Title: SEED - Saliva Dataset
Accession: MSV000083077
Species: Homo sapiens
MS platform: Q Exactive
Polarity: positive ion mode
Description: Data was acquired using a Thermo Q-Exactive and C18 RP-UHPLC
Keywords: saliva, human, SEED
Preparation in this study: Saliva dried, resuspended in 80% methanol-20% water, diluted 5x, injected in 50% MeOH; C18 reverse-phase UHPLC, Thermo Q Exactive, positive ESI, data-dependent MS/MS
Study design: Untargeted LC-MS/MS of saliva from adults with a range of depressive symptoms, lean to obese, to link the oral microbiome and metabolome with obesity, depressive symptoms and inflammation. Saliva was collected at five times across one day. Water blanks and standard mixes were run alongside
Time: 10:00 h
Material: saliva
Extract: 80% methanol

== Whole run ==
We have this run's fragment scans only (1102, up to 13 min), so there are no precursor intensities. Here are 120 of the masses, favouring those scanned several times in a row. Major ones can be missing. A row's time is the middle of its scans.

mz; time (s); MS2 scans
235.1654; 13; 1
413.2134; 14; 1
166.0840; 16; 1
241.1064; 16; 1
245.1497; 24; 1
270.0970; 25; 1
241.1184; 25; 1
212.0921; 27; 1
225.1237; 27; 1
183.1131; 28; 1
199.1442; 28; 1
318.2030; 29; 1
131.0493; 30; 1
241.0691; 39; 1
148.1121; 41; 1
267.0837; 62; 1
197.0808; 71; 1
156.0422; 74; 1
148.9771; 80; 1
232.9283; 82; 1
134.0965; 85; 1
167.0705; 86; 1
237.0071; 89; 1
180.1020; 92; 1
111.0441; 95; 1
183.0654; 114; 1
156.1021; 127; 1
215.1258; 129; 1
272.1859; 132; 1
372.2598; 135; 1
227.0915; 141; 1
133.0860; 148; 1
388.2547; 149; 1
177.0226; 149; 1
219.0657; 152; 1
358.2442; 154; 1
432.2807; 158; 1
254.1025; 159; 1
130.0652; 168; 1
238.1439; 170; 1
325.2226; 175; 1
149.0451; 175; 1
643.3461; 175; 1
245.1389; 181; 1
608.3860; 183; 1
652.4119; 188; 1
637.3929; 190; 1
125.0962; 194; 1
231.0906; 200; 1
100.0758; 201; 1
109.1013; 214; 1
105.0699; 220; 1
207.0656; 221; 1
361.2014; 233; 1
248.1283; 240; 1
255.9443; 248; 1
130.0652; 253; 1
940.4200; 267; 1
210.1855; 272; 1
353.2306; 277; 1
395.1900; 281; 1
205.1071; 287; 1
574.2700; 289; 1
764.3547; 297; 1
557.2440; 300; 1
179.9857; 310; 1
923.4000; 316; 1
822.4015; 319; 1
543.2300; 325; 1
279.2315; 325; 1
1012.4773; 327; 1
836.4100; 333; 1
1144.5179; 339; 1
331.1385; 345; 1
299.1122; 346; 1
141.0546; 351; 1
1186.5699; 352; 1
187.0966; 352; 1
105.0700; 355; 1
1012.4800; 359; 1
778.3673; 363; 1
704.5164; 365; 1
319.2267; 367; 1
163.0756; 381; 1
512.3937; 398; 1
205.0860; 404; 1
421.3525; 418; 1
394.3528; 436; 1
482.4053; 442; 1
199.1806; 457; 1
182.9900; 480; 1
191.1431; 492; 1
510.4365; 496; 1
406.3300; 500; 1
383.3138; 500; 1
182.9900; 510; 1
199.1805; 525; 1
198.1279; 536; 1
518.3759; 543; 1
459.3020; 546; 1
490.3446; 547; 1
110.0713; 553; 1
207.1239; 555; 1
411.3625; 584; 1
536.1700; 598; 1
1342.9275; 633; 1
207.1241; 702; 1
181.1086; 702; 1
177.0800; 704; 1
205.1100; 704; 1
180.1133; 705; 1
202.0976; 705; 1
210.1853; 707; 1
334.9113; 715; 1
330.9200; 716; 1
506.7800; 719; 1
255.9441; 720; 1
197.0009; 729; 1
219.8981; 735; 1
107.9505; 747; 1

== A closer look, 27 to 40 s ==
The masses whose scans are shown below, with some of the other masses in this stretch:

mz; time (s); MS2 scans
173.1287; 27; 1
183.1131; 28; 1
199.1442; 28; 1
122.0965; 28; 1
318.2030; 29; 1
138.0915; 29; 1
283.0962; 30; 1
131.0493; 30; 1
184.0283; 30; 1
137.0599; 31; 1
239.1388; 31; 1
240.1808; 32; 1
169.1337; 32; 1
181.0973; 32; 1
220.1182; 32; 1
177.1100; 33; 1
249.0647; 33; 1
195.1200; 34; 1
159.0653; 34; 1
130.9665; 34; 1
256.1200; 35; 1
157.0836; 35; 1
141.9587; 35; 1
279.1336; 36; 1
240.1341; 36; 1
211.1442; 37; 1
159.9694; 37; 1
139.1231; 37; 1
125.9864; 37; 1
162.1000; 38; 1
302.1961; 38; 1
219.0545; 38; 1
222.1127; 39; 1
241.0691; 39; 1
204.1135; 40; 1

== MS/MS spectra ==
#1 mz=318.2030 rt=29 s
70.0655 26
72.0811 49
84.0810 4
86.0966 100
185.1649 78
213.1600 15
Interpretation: C14H28N3O5+; most likely C14H27N3O5 as [M+H]+. No structure assigned. Estimated probability 0.98. Likely class: Polypeptides.
Fragment ions: 70.0655 C4H8N+; 72.0811 C4H10N+; 84.0810 C5H10N+; 86.0966 C5H12N+; 185.1649 C10H21N2O+; 213.1600 C11H21N2O2+
Ranked candidates for C14H27N3O5 [M+H]+: Val-Ile-Ser, CCC(C)C(NC(=O)C(N)C(C)C)C(=O)NC(CO)C(=O)O, p=13%; Val-Leu-Ser, CC(C)CC(NC(=O)C(N)C(C)C)C(=O)NC(CO)C(=O)O, p=6%; Ile-Val-Ser, CCC(C)C(N)C(=O)NC(C(=O)NC(CO)C(=O)O)C(C)C, p=6%; Leu-Val-Ser, CC(C)CC(N)C(=O)NC(C(=O)NC(CO)C(=O)O)C(C)C, p=3%; other, p=72%

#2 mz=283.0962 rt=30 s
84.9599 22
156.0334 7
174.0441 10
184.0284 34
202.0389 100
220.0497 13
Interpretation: Likely calcium adduct ion: CaC11H19N2O4+. Estimated probability 0.77.

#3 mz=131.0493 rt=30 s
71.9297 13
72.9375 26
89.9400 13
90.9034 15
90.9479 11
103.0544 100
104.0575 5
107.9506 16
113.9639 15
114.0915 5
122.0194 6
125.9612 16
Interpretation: The ion is C9H7O+. Some main peaks are unassigned, so the spectrum may be mixed.

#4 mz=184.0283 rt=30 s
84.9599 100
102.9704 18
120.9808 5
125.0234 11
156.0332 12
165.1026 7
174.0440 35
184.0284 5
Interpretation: Likely inorganic or metal-containing ion. Estimated probability 0.80.

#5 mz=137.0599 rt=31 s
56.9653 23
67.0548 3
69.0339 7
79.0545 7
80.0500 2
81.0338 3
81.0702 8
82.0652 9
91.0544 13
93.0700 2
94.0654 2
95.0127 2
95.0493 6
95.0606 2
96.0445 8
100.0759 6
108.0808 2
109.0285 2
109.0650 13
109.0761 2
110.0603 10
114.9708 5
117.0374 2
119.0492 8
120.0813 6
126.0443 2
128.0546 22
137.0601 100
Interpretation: Mass differences fit H2O to 119.0492, CO to 109.0650, C2H2O to 95.0493, CH2O2 to 91.0544. Low-mass fragments fit 109.0650 C7H9O+, 109.0285 C6H5O2+, 96.0445 C5H6NO+, 95.0606 C5H7N2+, 95.0493 C6H7O+, 95.0127 C5H3O2+, 93.0700 C7H9+, 91.0544 C7H7+, 81.0702 C6H9+, 81.0338 C5H5O+, 80.0500 C5H6N+, 79.0545 C6H7+, 69.0339 C4H5O+, 67.0548 C5H7+. Commonly read as 91.0544 (benzyl or tropylium), though other structures fit. Formula: undetermined. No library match.

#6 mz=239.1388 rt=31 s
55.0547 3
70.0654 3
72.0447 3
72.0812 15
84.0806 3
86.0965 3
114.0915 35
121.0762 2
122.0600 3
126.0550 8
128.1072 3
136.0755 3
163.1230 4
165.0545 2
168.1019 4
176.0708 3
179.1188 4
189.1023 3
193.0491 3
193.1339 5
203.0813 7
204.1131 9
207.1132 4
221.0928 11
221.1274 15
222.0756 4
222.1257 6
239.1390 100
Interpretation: Tentative composition C12H19N2O3+. Estimated probability 0.81.
Fragment ions: 55.0547 C4H7+; 70.0654 C4H8N+; 72.0447 C3H6NO+; 72.0812 C4H10N+; 84.0806 C5H10N+; 86.0965 C5H12N+; 114.0915 C6H12NO+; 121.0762 C7H9N2+; 122.0600 C7H8NO+; 126.0550 C6H8NO2+; 128.1072 C7H14NO+; 136.0755 C8H10NO+; 163.1230 C10H15N2+; 165.0545 C9H9O3+; 168.1019 C9H14NO2+; 176.0708 C10H10NO2+; 179.1188 C10H15N2O+; 189.1023 C11H13N2O+; 193.1339 C11H17N2O+; 207.1132 C11H15N2O2+; 239.1390 precursor

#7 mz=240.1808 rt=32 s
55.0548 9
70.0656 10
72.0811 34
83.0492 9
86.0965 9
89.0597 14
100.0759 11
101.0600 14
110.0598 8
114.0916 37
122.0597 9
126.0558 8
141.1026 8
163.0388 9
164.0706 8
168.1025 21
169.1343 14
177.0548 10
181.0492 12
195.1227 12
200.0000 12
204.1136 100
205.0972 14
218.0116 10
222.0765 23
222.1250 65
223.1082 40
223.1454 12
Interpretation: The ion is C10H26NO5+. This scan alone may not settle the call.

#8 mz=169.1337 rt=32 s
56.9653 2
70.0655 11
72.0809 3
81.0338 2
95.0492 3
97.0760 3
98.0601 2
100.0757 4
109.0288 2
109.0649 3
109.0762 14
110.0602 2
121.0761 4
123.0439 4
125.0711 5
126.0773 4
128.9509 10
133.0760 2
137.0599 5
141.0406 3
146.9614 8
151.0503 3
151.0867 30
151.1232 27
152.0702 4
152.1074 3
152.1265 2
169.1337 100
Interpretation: The ion is C9H17N2O+. Estimated probability 0.99.
Fragment ions: 70.0655 C4H8N+; 72.0809 C4H10N+; 81.0338 C5H5O+; 95.0492 C6H7O+; 97.0760 C5H9N2+; 98.0601 C5H8NO+; 100.0757 C5H10NO+; 109.0649 C7H9O+; 109.0762 C6H9N2+; 110.0602 C6H8NO+; 121.0761 C7H9N2+; 125.0711 C6H9N2O+; 151.1232 C9H15N2+; 152.1074 C9H14NO+; 169.1337 precursor

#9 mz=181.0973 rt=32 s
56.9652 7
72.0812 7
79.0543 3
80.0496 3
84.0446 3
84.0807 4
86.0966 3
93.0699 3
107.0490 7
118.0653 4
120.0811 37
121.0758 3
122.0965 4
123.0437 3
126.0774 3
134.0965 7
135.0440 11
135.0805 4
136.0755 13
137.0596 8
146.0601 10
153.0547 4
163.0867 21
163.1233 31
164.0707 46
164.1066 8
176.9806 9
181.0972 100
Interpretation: The ion is C9H13N2O2+. Estimated probability 1.00.
Fragment ions: 72.0812 C4H10N+; 79.0543 C6H7+; 80.0496 C5H6N+; 84.0446 C4H6NO+; 84.0807 C5H10N+; 93.0699 C7H9+; 107.0490 C7H7O+; 118.0653 C8H8N+; 120.0811 C8H10N+; 121.0758 C7H9N2+; 122.0965 C8H12N+; 123.0437 C7H7O2+; 135.0440 C8H7O2+; 136.0755 C8H10NO+; 137.0596 C8H9O2+; 146.0601 C9H8NO+; 163.0867 C9H11N2O+; 164.0707 C9H10NO2+; 181.0972 precursor

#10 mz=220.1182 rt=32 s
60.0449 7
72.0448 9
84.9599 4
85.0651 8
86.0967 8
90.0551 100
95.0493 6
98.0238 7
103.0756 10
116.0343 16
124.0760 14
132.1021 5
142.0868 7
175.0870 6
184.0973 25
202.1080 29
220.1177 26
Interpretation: pantothenic acid, C9H17NO5, [M+H]+, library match (level 2). SMILES CC(C)(CO)C(O)C(=O)NCCC(=O)O.
Fragment ions: 72.0448 C3H6NO+; 85.0651 C5H9O+; 86.0967 C5H12N+; 90.0551 C3H8NO2+; 95.0493 C6H7O+; 98.0238 C4H4NO2+; 103.0756 C5H11O2+ (piece *C(O)C(C)(C)CO); 116.0343 C4H6NO3+ (piece *C(=O)NCCC(=O)O); 124.0760 C7H10NO+; 142.0868 C7H12NO2+; 184.0973 C9H14NO3+; 202.1080 C9H16NO4+; 220.1177 precursor

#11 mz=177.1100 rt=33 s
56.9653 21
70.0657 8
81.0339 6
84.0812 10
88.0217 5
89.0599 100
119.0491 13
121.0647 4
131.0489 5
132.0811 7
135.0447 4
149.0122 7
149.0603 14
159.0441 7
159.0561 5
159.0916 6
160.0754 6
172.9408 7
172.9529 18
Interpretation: Possibly a dimer of the ion at 89.0599. Low-mass fragments fit 84.0812 C5H10N+, 70.0657 C4H8N+. Formula: undetermined. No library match.

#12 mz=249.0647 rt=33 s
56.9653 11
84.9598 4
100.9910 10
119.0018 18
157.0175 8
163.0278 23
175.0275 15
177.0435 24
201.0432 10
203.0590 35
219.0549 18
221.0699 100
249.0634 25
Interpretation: Likely calcium adduct ion: CaC8H17O6+. Estimated probability 0.88.

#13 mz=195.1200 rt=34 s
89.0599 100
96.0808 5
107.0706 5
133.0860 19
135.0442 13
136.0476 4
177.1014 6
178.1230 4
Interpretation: Low-mass fragments fit 96.0808 C6H10N+. Formula: undetermined. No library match.

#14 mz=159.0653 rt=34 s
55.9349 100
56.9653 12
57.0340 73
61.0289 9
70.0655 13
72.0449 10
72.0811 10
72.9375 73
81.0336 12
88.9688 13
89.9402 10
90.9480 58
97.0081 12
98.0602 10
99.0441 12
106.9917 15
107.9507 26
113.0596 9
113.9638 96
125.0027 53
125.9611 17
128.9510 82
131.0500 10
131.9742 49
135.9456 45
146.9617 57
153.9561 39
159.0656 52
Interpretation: Mass differences fit C2H4O2 to 99.0441. Low-mass fragments fit 113.0596 C6H9O2+, 99.0441 C5H7O2+, 98.0602 C5H8NO+, 81.0336 C5H5O+, 61.0289 C2H5O2+, 57.0340 C3H5O+. Formula: undetermined. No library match.

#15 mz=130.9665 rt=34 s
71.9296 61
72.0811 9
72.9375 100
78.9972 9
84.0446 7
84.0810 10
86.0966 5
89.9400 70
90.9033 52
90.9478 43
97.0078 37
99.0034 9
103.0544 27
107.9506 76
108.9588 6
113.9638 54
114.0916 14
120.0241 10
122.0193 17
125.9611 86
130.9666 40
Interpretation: Likely iron adduct ion: FeC2H5NO2+. Estimated probability 0.97.

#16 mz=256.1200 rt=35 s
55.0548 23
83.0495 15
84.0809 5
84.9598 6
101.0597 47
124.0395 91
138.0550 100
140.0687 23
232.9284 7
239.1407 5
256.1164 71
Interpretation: Low-mass fragments fit 138.0550 C7H8NO2+, 124.0395 C6H6NO2+, 83.0495 C5H7O+, 55.0548 C4H7+. Formula: undetermined. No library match.

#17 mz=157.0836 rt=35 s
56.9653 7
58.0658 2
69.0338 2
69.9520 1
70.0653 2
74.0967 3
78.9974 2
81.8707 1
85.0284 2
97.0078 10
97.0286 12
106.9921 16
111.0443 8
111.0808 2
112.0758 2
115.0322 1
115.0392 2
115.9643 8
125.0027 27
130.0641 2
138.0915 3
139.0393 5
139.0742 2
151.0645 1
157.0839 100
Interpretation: Tentative composition C6H14NaO3+. This scan alone may not settle the call.

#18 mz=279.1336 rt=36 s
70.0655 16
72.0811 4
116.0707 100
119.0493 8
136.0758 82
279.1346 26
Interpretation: [M+H]+, C14H18N2O4, NC(Cc1ccc(O)cc1)C(=O)N1CCCC1C(=O)O, tyrosyl-proline [level 2].
Fragment ions: 70.0655 C4H8N+ pyrrolinium (proline/pyrrolidine immonium); 116.0707 C5H10NO2+ (piece *N1CCCC1C(=O)O); 119.0493 C8H7O+; 136.0758 C8H10NO+ tyrosine immonium; 279.1346 precursor

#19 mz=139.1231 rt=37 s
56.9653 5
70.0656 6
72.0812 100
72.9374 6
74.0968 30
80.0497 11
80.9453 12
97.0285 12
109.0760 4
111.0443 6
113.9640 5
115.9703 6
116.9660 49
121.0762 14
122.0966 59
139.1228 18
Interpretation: The ion is C8H15N2+. Estimated probability 0.99.
Fragment ions: 70.0656 C4H8N+; 72.0812 C4H10N+; 74.0968 C4H12N+; 80.0497 C5H6N+; 109.0760 C6H9N2+; 122.0966 C8H12N+; 139.1228 precursor

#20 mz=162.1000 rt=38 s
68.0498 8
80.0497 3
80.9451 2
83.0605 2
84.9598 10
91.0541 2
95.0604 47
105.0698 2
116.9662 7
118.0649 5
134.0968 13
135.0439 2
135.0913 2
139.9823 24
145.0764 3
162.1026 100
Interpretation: C9H12N3+; most likely C9H11N3 as [M+H]+. No structure assigned. Estimated probability 0.88.
Fragment ions: 68.0498 C4H6N+; 80.0497 C5H6N+; 83.0605 C4H7N2+; 91.0541 C7H7+; 95.0604 C5H7N2+; 105.0698 C8H9+; 118.0649 C8H8N+; 135.0913 C8H11N2+; 145.0764 C9H9N2+; 162.1026 precursor

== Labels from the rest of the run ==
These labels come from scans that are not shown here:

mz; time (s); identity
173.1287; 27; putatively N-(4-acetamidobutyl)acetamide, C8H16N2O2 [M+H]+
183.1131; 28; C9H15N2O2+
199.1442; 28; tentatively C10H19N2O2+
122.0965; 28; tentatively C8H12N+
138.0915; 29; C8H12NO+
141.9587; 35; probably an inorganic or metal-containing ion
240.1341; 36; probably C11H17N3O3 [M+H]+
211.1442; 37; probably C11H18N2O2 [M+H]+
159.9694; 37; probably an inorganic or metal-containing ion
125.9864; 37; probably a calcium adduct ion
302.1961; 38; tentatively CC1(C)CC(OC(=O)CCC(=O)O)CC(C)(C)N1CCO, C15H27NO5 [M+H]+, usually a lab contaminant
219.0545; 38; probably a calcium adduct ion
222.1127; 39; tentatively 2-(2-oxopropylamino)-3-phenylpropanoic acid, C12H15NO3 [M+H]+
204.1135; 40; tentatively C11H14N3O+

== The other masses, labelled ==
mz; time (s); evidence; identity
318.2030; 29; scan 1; probably C14H27N3O5 [M+H]+
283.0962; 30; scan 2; probably a calcium adduct ion
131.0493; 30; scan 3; probably C9H7O+ (the spectrum may be mixed)
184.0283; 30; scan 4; probably an inorganic or metal-containing ion
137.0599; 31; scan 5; unassigned
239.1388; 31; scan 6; tentatively C12H19N2O3+
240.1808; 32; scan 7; probably C10H26NO5+
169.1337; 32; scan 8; C9H17N2O+
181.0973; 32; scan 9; C9H13N2O2+
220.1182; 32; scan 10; putatively pantothenic acid, C9H17NO5 [M+H]+
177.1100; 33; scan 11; unassigned
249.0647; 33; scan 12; probably a calcium adduct ion
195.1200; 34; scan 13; unassigned
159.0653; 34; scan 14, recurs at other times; unassigned (perhaps background, or a peak's tail)
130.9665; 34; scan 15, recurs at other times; probably an iron adduct ion (perhaps background, or a peak's tail)
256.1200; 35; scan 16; unassigned
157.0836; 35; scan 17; tentatively C6H14NaO3+
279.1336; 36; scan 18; putatively tyrosyl-proline, C14H18N2O4 [M+H]+
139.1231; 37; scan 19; C8H15N2+
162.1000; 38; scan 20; probably C9H11N3 [M+H]+
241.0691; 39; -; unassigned